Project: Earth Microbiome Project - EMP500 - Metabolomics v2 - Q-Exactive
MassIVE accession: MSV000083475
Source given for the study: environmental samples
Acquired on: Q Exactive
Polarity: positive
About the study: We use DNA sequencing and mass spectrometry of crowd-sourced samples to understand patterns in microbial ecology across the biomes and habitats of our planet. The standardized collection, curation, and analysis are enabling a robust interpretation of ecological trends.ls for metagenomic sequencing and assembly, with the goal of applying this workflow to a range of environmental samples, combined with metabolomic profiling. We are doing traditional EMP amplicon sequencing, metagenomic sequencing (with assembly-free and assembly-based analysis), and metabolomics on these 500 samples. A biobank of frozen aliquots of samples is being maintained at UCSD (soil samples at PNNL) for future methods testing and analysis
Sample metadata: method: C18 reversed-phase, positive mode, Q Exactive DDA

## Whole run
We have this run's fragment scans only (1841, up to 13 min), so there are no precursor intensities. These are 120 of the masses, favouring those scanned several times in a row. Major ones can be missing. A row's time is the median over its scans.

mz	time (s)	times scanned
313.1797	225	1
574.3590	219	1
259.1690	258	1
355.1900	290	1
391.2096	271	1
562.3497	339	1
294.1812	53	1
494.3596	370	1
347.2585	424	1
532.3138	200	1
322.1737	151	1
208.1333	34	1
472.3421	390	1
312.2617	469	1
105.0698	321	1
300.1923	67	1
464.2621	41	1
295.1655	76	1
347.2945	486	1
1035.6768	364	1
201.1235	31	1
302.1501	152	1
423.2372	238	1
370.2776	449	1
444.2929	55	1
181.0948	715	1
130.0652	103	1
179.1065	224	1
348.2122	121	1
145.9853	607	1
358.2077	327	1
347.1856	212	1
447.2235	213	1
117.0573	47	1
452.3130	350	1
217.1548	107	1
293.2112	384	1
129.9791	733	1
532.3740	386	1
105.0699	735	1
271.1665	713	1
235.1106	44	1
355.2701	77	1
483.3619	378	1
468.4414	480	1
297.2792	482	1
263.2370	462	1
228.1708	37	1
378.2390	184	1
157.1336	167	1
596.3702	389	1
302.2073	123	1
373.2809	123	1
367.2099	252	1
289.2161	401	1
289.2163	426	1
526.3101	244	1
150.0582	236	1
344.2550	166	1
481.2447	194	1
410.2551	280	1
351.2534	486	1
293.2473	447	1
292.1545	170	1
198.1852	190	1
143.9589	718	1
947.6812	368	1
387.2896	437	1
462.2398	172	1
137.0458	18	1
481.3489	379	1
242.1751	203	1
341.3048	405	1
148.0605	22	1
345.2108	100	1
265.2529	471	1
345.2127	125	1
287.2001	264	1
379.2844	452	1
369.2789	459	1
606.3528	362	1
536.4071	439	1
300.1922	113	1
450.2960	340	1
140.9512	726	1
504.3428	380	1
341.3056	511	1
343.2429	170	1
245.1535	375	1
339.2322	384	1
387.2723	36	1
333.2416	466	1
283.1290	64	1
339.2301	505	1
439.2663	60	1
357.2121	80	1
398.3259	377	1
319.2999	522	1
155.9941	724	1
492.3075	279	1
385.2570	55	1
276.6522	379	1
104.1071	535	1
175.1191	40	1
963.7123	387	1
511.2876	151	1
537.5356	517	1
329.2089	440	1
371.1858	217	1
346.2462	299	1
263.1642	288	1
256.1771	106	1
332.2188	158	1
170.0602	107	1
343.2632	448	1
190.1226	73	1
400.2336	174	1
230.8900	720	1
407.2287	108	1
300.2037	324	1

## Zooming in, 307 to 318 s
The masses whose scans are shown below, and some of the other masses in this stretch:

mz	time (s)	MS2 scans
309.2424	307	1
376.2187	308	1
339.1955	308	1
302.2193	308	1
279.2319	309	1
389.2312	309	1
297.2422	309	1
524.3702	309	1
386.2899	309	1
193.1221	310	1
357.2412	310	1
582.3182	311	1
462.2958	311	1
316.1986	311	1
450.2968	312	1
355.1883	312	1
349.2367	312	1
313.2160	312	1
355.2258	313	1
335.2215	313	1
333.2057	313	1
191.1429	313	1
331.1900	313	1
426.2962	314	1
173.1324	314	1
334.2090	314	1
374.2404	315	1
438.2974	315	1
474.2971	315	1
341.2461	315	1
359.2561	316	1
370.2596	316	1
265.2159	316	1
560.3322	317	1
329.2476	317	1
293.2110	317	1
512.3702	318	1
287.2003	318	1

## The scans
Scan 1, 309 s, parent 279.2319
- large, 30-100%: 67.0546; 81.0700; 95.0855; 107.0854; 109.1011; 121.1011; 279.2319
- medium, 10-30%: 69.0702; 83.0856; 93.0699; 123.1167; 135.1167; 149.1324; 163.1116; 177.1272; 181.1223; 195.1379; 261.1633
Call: The ion is C18H31O2+. Likely class: Fatty Acyls.
Fragment ions: 67.0546: C5H7+ | 69.0702: C5H9+ | 81.0700: C6H9+ loss of C12H22O2 | 83.0856: C6H11+ loss of C12H20O2 | 93.0699: C7H9+ loss of C11H22O2 | 95.0855: C7H11+ loss of C11H20O2 | 107.0854: C8H11+ loss of C10H20O2 | 109.1011: C8H13+ loss of C10H18O2 | 121.1011: C9H13+ loss of C9H18O2 | 123.1167: C9H15+ loss of C9H16O2 | 135.1167: C10H15+ loss of C8H16O2 | 149.1324: C11H17+ loss of C7H14O2 | 163.1116: C11H15O+ loss of C7H16O | 177.1272: C12H17O+ loss of C6H14O | 181.1223: C11H17O2+ loss of C7H14 | 195.1379: C12H19O2+ loss of C6H12 | 279.2319: C18H31O2+ (precursor)

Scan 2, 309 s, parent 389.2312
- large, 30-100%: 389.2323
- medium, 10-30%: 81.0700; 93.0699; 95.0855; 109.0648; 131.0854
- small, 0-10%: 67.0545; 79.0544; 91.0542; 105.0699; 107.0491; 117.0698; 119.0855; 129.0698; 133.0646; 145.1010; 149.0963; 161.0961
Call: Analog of Canrenoic acid (CC12CCC(=O)C=C1C=CC1C2CCC2(C)C1CCC2(O)CCC(=O)O); mass difference +30.0106, +CH2O. That gives C23H32O5 ([M+H]+). The link is tentative.
Fragment ions: 67.0545: C5H7+ | 79.0544: C6H7+ | 81.0700: C6H9+ | 91.0542: C7H7+ | 93.0699: C7H9+ | 95.0855: C7H11+ | 105.0699: C8H9+ | 107.0491: C7H7O+ | 109.0648: C7H9O+ | 117.0698: C9H9+ | 119.0855: C9H11+ | 129.0698: C10H9+ | 131.0854: C10H11+ | 133.0646: C9H9O+ | 145.1010: C11H13+ | 149.0963: C10H13O+ | 161.0961: C11H13O+ | 389.2323: C23H33O5+ (precursor)

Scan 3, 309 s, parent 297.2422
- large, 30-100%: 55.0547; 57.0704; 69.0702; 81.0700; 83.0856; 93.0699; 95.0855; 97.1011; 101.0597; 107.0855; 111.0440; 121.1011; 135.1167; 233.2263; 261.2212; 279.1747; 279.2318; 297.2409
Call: The ion is C18H33O3+.
Fragment ions: 55.0547: C4H7+ | 57.0704: C4H9+ | 69.0702: C5H9+ | 81.0700: C6H9+ | 83.0856: C6H11+ | 93.0699: C7H9+ | 95.0855: C7H11+ | 97.1011: C7H13+ | 101.0597: C5H9O2+ loss of C13H24O | 107.0855: C8H11+ loss of C10H22O3 | 111.0440: C6H7O2+ loss of C12H26O | 121.1011: C9H13+ loss of C9H20O3 | 135.1167: C10H15+ loss of C8H18O3 | 233.2263: C17H29+ loss of CH2O2 + H2O | 261.2212: C18H29O+ loss of 2 H2O | 279.2318: C18H31O2+ loss of H2O | 297.2409: C18H33O3+ (precursor)

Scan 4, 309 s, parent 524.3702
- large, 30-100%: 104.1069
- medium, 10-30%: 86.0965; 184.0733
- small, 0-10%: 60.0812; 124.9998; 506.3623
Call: The ion is C26H55NO7P+. Likely class: Glycerophospholipids.
Fragment ions: 60.0812: C3H10N+ | 86.0965: C5H12N+ | 104.1069: C5H14NO+ | 124.9998: C2H6O4P+ | 184.0733: C5H15NO4P+ | 506.3623: C26H53NO6P+ loss of H2O

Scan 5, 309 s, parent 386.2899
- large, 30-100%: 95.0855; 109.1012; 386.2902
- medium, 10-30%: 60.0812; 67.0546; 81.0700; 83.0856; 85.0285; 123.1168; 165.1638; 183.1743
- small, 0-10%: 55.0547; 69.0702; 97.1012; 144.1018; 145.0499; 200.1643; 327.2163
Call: Likely formula C21H39NO5 ([M+H]+, ion C21H40NO5+).
Fragment ions: 55.0547: C4H7+ | 60.0812: C3H10N+ | 67.0546: C5H7+ | 69.0702: C5H9+ | 81.0700: C6H9+ | 83.0856: C6H11+ | 85.0285: C4H5O2+ | 95.0855: C7H11+ | 97.1012: C7H13+ | 109.1012: C8H13+ | 123.1168: C9H15+ | 144.1018: C7H14NO2+ | 145.0499: C6H9O4+ | 165.1638: C12H21+ | 183.1743: C12H23O+ | 200.1643: C11H22NO2+ loss of C10H18O3 | 327.2163: C18H31O5+ loss of C3H9N | 386.2902: C21H40NO5+ (precursor)

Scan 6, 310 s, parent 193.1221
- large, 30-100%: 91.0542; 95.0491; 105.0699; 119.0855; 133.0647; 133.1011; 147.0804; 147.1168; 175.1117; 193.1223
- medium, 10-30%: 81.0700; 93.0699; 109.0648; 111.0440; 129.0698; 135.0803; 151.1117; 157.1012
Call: The ion is C12H17O2+.
Fragment ions: 81.0700: C6H9+ loss of C6H8O2 | 91.0542: C7H7+ loss of C5H10O2 | 93.0699: C7H9+ loss of C5H8O2 | 95.0491: C6H7O+ loss of C6H10O | 105.0699: C8H9+ loss of C4H8O2 | 109.0648: C7H9O+ loss of C5H8O | 111.0440: C6H7O2+ loss of C6H10 | 119.0855: C9H11+ loss of C3H6O2 | 129.0698: C10H9+ | 133.0647: C9H9O+ loss of C3H8O | 133.1011: C10H13+ loss of C2H4O2 | 135.0803: C9H11O+ loss of C3H6O | 147.0804: C10H11O+ loss of C2H6O | 147.1168: C11H15+ loss of CH2O2 | 151.1117: C10H15O+ loss of C2H2O | 157.1012: C12H13+ loss of 2 H2O | 175.1117: C12H15O+ loss of H2O | 193.1223: C12H17O2+ (precursor)

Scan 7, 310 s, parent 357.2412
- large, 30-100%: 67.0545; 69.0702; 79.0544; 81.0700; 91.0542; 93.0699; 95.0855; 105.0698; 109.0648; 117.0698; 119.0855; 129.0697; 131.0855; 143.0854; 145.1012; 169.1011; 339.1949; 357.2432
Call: Tentative composition C23H33O3+.
Fragment ions: 67.0545: C5H7+ | 69.0702: C5H9+ | 79.0544: C6H7+ | 81.0700: C6H9+ | 91.0542: C7H7+ | 93.0699: C7H9+ | 95.0855: C7H11+ | 105.0698: C8H9+ | 109.0648: C7H9O+ | 117.0698: C9H9+ | 119.0855: C9H11+ | 129.0697: C10H9+ | 131.0855: C10H11+ | 143.0854: C11H11+ | 145.1012: C11H13+ | 169.1011: C13H13+ loss of C10H20O3 | 357.2432: C23H33O3+ (precursor)

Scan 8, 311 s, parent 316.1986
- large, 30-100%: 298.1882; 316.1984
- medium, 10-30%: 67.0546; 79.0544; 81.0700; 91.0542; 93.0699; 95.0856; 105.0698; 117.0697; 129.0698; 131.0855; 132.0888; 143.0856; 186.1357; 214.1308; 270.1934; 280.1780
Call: The ion is C20H27O3+. What was isolated is the M+1 isotope of that ion.

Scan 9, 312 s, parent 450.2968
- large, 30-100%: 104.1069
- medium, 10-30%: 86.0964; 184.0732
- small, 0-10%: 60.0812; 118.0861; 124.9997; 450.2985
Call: A weak lead: LPC O-14:2, C22H44NO6P, [M+H]+.
Fragment ions: 60.0812: C3H10N+ | 86.0964: C5H12N+ | 104.1069: C5H14NO+ | 118.0861: C5H12NO2+ | 124.9997: C2H6O4P+ | 184.0732: C5H15NO4P+ | 450.2985: C22H45NO6P+ (precursor)

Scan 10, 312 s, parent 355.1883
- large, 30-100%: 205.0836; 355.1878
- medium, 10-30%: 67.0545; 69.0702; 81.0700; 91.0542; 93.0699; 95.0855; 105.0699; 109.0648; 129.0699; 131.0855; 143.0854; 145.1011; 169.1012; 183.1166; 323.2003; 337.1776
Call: Likely formula C20H28O4 ([M+Na]+, ion C20H28NaO4+).
Fragment ions: 67.0545: C5H7+ | 69.0702: C5H9+ | 81.0700: C6H9+ | 91.0542: C7H7+ | 93.0699: C7H9+ | 95.0855: C7H11+ | 105.0699: C8H9+ | 109.0648: C7H9O+ | 129.0699: C10H9+ | 131.0855: C10H11+ | 143.0854: C11H11+ | 145.1011: C11H13+ | 169.1012: C13H13+ loss of C7H15NaO4 | 183.1166: C14H15+ loss of C6H13NaO4 | 205.0836: C10H14NaO3+ loss of C10H14O | 337.1776: C20H26NaO3+ loss of H2O | 355.1878: C20H28NaO4+ (precursor)

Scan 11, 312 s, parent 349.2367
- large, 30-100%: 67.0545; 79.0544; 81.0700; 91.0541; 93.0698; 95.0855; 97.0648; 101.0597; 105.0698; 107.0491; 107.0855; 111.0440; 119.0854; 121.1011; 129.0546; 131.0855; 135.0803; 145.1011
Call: Likely formula C21H32O4 ([M+H]+, ion C21H33O4+).
Fragment ions: 67.0545: C5H7+ | 79.0544: C6H7+ | 81.0700: C6H9+ | 91.0541: C7H7+ | 93.0698: C7H9+ | 95.0855: C7H11+ | 97.0648: C6H9O+ | 101.0597: C5H9O2+ | 105.0698: C8H9+ | 107.0491: C7H7O+ | 107.0855: C8H11+ | 111.0440: C6H7O2+ | 119.0854: C9H11+ | 121.1011: C9H13+ | 129.0546: C6H9O3+ | 131.0855: C10H11+ | 135.0803: C9H11O+ | 145.1011: C11H13+

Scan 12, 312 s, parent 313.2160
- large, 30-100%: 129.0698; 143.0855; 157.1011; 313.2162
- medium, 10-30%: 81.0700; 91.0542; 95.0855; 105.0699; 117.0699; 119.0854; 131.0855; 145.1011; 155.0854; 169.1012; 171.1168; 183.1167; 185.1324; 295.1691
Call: The ion is C21H29O2+.
Fragment ions: 81.0700: C6H9+ | 91.0542: C7H7+ | 95.0855: C7H11+ | 105.0699: C8H9+ | 117.0699: C9H9+ loss of C12H20O2 | 119.0854: C9H11+ loss of C12H18O2 | 129.0698: C10H9+ loss of C11H20O2 | 131.0855: C10H11+ loss of C11H18O2 | 143.0855: C11H11+ loss of C10H18O2 | 145.1011: C11H13+ loss of C10H16O2 | 155.0854: C12H11+ loss of C9H18O2 | 157.1011: C12H13+ loss of C9H16O2 | 169.1012: C13H13+ loss of C8H16O2 | 171.1168: C13H15+ loss of C8H14O2 | 183.1167: C14H15+ loss of C7H14O2 | 185.1324: C14H17+ loss of C7H12O2 | 313.2162: C21H29O2+ (precursor)

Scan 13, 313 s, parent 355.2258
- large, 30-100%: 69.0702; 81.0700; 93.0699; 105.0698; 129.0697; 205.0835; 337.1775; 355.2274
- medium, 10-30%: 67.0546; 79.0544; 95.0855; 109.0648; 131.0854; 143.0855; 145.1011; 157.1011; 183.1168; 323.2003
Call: Tentative composition C23H31O3+. A better scan would help confirm this.
Fragment ions: 67.0546: C5H7+ | 69.0702: C5H9+ | 79.0544: C6H7+ | 81.0700: C6H9+ | 93.0699: C7H9+ | 95.0855: C7H11+ | 105.0698: C8H9+ | 109.0648: C7H9O+ | 129.0697: C10H9+ | 131.0854: C10H11+ | 143.0855: C11H11+ | 145.1011: C11H13+ | 157.1011: C12H13+ loss of C11H18O3 | 183.1168: C14H15+ loss of C9H16O3 | 323.2003: C22H27O2+ loss of CH4O | 355.2274: C23H31O3+ (precursor)

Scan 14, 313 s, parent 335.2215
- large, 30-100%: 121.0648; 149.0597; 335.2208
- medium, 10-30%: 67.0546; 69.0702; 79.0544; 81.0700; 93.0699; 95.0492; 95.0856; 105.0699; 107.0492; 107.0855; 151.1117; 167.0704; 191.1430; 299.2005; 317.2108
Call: The ion is C20H31O4+.
Fragment ions: 67.0546: C5H7+ | 69.0702: C5H9+ | 79.0544: C6H7+ | 81.0700: C6H9+ | 93.0699: C7H9+ | 95.0492: C6H7O+ | 95.0856: C7H11+ | 105.0699: C8H9+ | 107.0492: C7H7O+ | 107.0855: C8H11+ | 121.0648: C8H9O+ | 149.0597: C9H9O2+ loss of C11H22O2 | 151.1117: C10H15O+ loss of C10H16O3 | 167.0704: C9H11O3+ loss of C11H20O | 191.1430: C13H19O+ loss of C7H12O3 | 299.2005: C20H27O2+ loss of 2 H2O | 317.2108: C20H29O3+ loss of H2O | 335.2208: C20H31O4+ (precursor)

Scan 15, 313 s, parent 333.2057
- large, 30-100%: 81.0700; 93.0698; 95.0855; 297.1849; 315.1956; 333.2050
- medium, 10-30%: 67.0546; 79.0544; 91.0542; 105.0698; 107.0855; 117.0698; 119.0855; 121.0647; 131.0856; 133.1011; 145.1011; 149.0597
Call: The ion is C20H29O4+.
Fragment ions: 67.0546: C5H7+ | 79.0544: C6H7+ | 81.0700: C6H9+ | 91.0542: C7H7+ | 93.0698: C7H9+ | 95.0855: C7H11+ | 105.0698: C8H9+ | 107.0855: C8H11+ | 117.0698: C9H9+ | 119.0855: C9H11+ | 121.0647: C8H9O+ | 131.0856: C10H11+ | 133.1011: C10H13+ | 145.1011: C11H13+ loss of C9H16O4 | 149.0597: C9H9O2+ loss of C11H20O2 | 297.1849: C20H25O2+ loss of 2 H2O | 315.1956: C20H27O3+ loss of H2O | 333.2050: C20H29O4+ (precursor)
Ranked candidates for C20H30O5 [M+H-H2O]+: 26% CCCCCC(O)C=CC1C2CC3OC(=CCCCC(=O)O)C1C3O2 | 74% other

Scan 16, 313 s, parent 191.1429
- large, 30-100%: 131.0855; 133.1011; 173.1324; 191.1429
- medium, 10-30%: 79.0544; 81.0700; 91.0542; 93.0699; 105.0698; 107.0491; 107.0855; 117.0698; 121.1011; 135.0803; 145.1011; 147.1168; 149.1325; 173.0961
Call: The ion is C13H19O+.
Fragment ions: 79.0544: C6H7+ loss of C7H12O | 81.0700: C6H9+ loss of C7H10O | 91.0542: C7H7+ loss of C6H12O | 93.0699: C7H9+ loss of C6H10O | 105.0698: C8H9+ loss of C5H10O | 107.0491: C7H7O+ loss of C6H12 | 107.0855: C8H11+ loss of C5H8O | 117.0698: C9H9+ loss of C4H10O | 121.1011: C9H13+ loss of C4H6O | 131.0855: C10H11+ loss of C3H8O | 133.1011: C10H13+ loss of C3H6O | 135.0803: C9H11O+ loss of C4H8 | 145.1011: C11H13+ loss of C2H6O | 147.1168: C11H15+ loss of C2H4O | 149.1325: C11H17+ loss of C2H2O | 173.1324: C13H17+ loss of H2O | 191.1429: C13H19O+ (precursor)

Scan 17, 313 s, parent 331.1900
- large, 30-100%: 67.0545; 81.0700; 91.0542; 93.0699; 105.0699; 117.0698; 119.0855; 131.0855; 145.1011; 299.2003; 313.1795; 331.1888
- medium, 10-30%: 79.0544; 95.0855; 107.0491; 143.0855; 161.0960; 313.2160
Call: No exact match. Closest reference: 7-hydroxy-1,4a-dimethyl-9-oxo-7-propan-2-yl-2,3,4,4b,5,6,10,10a-octahydrophenanthrene-1-carboxylic acid, CC(C)C1(O)C=C2C(=O)CC3C(C)(C(=O)O)CCCC3(C)C2CC1 ([M+H]+ 335.2217), shifted by -4.0313 (-H4). That gives C20H26O4 ([M+H]+). The link is tentative.
Fragment ions: 67.0545: C5H7+ | 79.0544: C6H7+ | 81.0700: C6H9+ | 91.0542: C7H7+ | 93.0699: C7H9+ | 95.0855: C7H11+ | 105.0699: C8H9+ | 107.0491: C7H7O+ | 117.0698: C9H9+ | 119.0855: C9H11+ | 131.0855: C10H11+ | 143.0855: C11H11+ loss of C9H16O4 | 145.1011: C11H13+ loss of C9H14O4 | 161.0960: C11H13O+ loss of C9H14O3 | 331.1888: C20H27O4+ (precursor)

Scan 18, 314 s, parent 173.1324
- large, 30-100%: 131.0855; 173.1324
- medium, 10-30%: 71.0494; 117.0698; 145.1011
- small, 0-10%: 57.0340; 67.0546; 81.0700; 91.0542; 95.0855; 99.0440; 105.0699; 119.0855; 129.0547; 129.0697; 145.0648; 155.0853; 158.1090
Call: The ion is C13H17+.
Fragment ions: 67.0546: C5H7+ loss of C8H10 | 81.0700: C6H9+ loss of C7H8 | 91.0542: C7H7+ loss of C6H10 | 95.0855: C7H11+ loss of C6H6 | 105.0699: C8H9+ loss of C5H8 | 117.0698: C9H9+ loss of C4H8 | 119.0855: C9H11+ loss of C4H6 | 129.0697: C10H9+ loss of C3H8 | 131.0855: C10H11+ loss of C3H6 | 145.1011: C11H13+ loss of C2H4 | 158.1090: C12H14+• | 173.1324: C13H17+ (precursor)
Ranked candidates for C13H18O [M+H-H2O]+: 5% 10-tetracyclo[6.4.0.04,12.05,9]dodec-10-enylmethanol, OCC1=CC2C3CCC2C2CCC3C12 | 5% 2,3,4,5,6,7,8,9-octahydro-1H-fluoren-9-ol, OC1C2=C(CCCC2)C2=C1CCCC2 | 90% other

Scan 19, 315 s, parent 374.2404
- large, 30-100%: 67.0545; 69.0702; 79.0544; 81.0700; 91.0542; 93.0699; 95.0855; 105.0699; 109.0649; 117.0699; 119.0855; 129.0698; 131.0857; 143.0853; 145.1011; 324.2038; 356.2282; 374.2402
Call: Small ions: 145.1011 C11H13+, 143.0853 C11H11+, 131.0857 C10H11+, 129.0698 C10H9+, 119.0855 C9H11+, 117.0699 C9H9+, 109.0649 C7H9O+, 105.0699 C8H9+, 95.0855 C7H11+, 93.0699 C7H9+, 91.0542 C7H7+, 81.0700 C6H9+, 79.0544 C6H7+, 69.0702 C5H9+, 67.0545 C5H7+. Possible markers: 91.0542 (benzyl or tropylium). No confident formula. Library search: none.

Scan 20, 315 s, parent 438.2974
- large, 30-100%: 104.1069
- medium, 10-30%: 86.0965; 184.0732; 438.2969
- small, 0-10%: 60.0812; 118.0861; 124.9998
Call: A weak lead: LPC O-13:1, C21H44NO6P, [M+H]+.
Fragment ions: 60.0812: C3H10N+ | 86.0965: C5H12N+ | 104.1069: C5H14NO+ | 118.0861: C5H12NO2+ | 124.9998: C2H6O4P+ | 184.0732: C5H15NO4P+ | 438.2969: C21H45NO6P+ (precursor)

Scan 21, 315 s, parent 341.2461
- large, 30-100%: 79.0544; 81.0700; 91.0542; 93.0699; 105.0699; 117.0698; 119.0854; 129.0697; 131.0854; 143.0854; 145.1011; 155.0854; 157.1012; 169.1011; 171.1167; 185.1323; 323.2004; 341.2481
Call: The ion is C23H33O2+.
Fragment ions: 79.0544: C6H7+ | 81.0700: C6H9+ | 91.0542: C7H7+ | 93.0699: C7H9+ | 105.0699: C8H9+ | 117.0698: C9H9+ | 119.0854: C9H11+ | 129.0697: C10H9+ | 131.0854: C10H11+ | 143.0854: C11H11+ loss of C12H22O2 | 145.1011: C11H13+ loss of C12H20O2 | 155.0854: C12H11+ loss of C11H22O2 | 157.1012: C12H13+ loss of C11H20O2 | 169.1011: C13H13+ loss of C10H20O2 | 171.1167: C13H15+ loss of C10H18O2 | 185.1323: C14H17+ loss of C9H16O2 | 341.2481: C23H33O2+ (precursor)

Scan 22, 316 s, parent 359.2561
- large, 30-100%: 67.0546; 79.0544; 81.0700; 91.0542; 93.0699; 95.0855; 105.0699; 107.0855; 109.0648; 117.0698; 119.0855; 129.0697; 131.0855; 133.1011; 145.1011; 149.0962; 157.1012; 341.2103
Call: Tentative composition C23H35O3+.
Fragment ions: 67.0546: C5H7+ | 79.0544: C6H7+ | 81.0700: C6H9+ | 91.0542: C7H7+ | 93.0699: C7H9+ | 95.0855: C7H11+ | 105.0699: C8H9+ | 107.0855: C8H11+ | 109.0648: C7H9O+ | 117.0698: C9H9+ | 119.0855: C9H11+ | 129.0697: C10H9+ | 131.0855: C10H11+ | 133.1011: C10H13+ | 145.1011: C11H13+ | 149.0962: C10H13O+ | 157.1012: C12H13+

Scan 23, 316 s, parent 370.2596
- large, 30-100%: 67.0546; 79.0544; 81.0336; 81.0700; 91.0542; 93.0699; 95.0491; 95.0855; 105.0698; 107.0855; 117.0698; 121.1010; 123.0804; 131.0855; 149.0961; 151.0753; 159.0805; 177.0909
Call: Likely formula C20H32O5 ([M+NH4]+, ion C20H36NO5+).
Fragment ions: 67.0546: C5H7+ | 79.0544: C6H7+ | 81.0336: C5H5O+ | 81.0700: C6H9+ | 91.0542: C7H7+ | 93.0699: C7H9+ | 95.0491: C6H7O+ | 95.0855: C7H11+ | 105.0698: C8H9+ | 107.0855: C8H11+ | 117.0698: C9H9+ | 121.1010: C9H13+ | 123.0804: C8H11O+ | 131.0855: C10H11+ | 149.0961: C10H13O+ | 151.0753: C9H11O2+ | 159.0805: C11H11O+ | 177.0909: C11H13O2+
Ranked candidates for C20H32O5 [M+NH4]+: 11% PGI2, CCCCCC(O)C=CC1C(O)CC2OC(=CCCCC(=O)O)CC21 | 7% Thromboxane A2, CCCCCC(O)C=CC1OC2CC(O2)C1CC=CCCCC(=O)O | 82% other

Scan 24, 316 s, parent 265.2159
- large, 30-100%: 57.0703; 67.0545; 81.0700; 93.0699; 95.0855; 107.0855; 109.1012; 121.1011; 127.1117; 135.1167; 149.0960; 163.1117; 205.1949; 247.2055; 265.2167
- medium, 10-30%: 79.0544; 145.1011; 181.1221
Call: The ion is C17H29O2+.
Fragment ions: 57.0703: C4H9+ | 67.0545: C5H7+ loss of C12H22O2 | 79.0544: C6H7+ loss of C11H22O2 | 81.0700: C6H9+ loss of C11H20O2 | 93.0699: C7H9+ loss of C10H20O2 | 95.0855: C7H11+ loss of C10H18O2 | 107.0855: C8H11+ loss of C9H18O2 | 109.1012: C8H13+ loss of C9H16O2 | 121.1011: C9H13+ loss of C8H16O2 | 127.1117: C8H15O+ loss of C9H14O | 135.1167: C10H15+ loss of C7H14O2 | 145.1011: C11H13+ | 149.0960: C10H13O+ loss of C7H16O | 163.1117: C11H15O+ loss of C6H14O | 181.1221: C11H17O2+ loss of C6H12 | 205.1949: C15H25+ loss of C2H4O2 | 247.2055: C17H27O+ loss of H2O | 265.2167: C17H29O2+ (precursor)

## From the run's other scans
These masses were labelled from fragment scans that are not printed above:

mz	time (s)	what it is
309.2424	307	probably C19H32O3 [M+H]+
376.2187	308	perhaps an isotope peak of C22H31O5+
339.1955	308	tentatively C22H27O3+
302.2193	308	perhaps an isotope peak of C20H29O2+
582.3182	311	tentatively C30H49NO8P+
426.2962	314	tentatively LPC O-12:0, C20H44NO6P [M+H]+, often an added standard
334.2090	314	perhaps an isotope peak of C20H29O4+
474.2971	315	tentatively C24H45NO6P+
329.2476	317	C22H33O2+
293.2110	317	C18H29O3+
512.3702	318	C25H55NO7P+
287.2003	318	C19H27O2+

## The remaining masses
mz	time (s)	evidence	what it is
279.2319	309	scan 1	C18H31O2+
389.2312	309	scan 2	probably C23H32O5 [M+H]+
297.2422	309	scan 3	C18H33O3+
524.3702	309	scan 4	C26H55NO7P+
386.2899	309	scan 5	probably C21H39NO5 [M+H]+
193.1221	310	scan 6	C12H17O2+
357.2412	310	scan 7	tentatively C23H33O3+
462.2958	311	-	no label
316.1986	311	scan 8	perhaps an isotope peak of C20H27O3+
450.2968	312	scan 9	tentatively LPC O-14:2, C22H44NO6P [M+H]+
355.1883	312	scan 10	probably C20H28O4 [M+Na]+
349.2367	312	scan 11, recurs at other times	probably C21H32O4 [M+H]+ (perhaps background, or a peak's tail)
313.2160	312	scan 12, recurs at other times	C21H29O2+ (perhaps background, or a peak's tail)
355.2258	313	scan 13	tentatively C23H31O3+
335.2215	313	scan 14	C20H31O4+
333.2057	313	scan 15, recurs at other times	C20H29O4+ (perhaps background, or a peak's tail)
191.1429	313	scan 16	C13H19O+
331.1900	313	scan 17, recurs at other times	probably C20H26O4 [M+H]+ (perhaps background, or a peak's tail)
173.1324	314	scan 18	C13H17+
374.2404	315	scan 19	no label
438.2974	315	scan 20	tentatively LPC O-13:1, C21H44NO6P [M+H]+
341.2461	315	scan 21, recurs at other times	C23H33O2+ (perhaps background, or a peak's tail)
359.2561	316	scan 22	tentatively C23H35O3+
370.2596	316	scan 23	probably C20H32O5 [M+NH4]+
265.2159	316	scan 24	C17H29O2+
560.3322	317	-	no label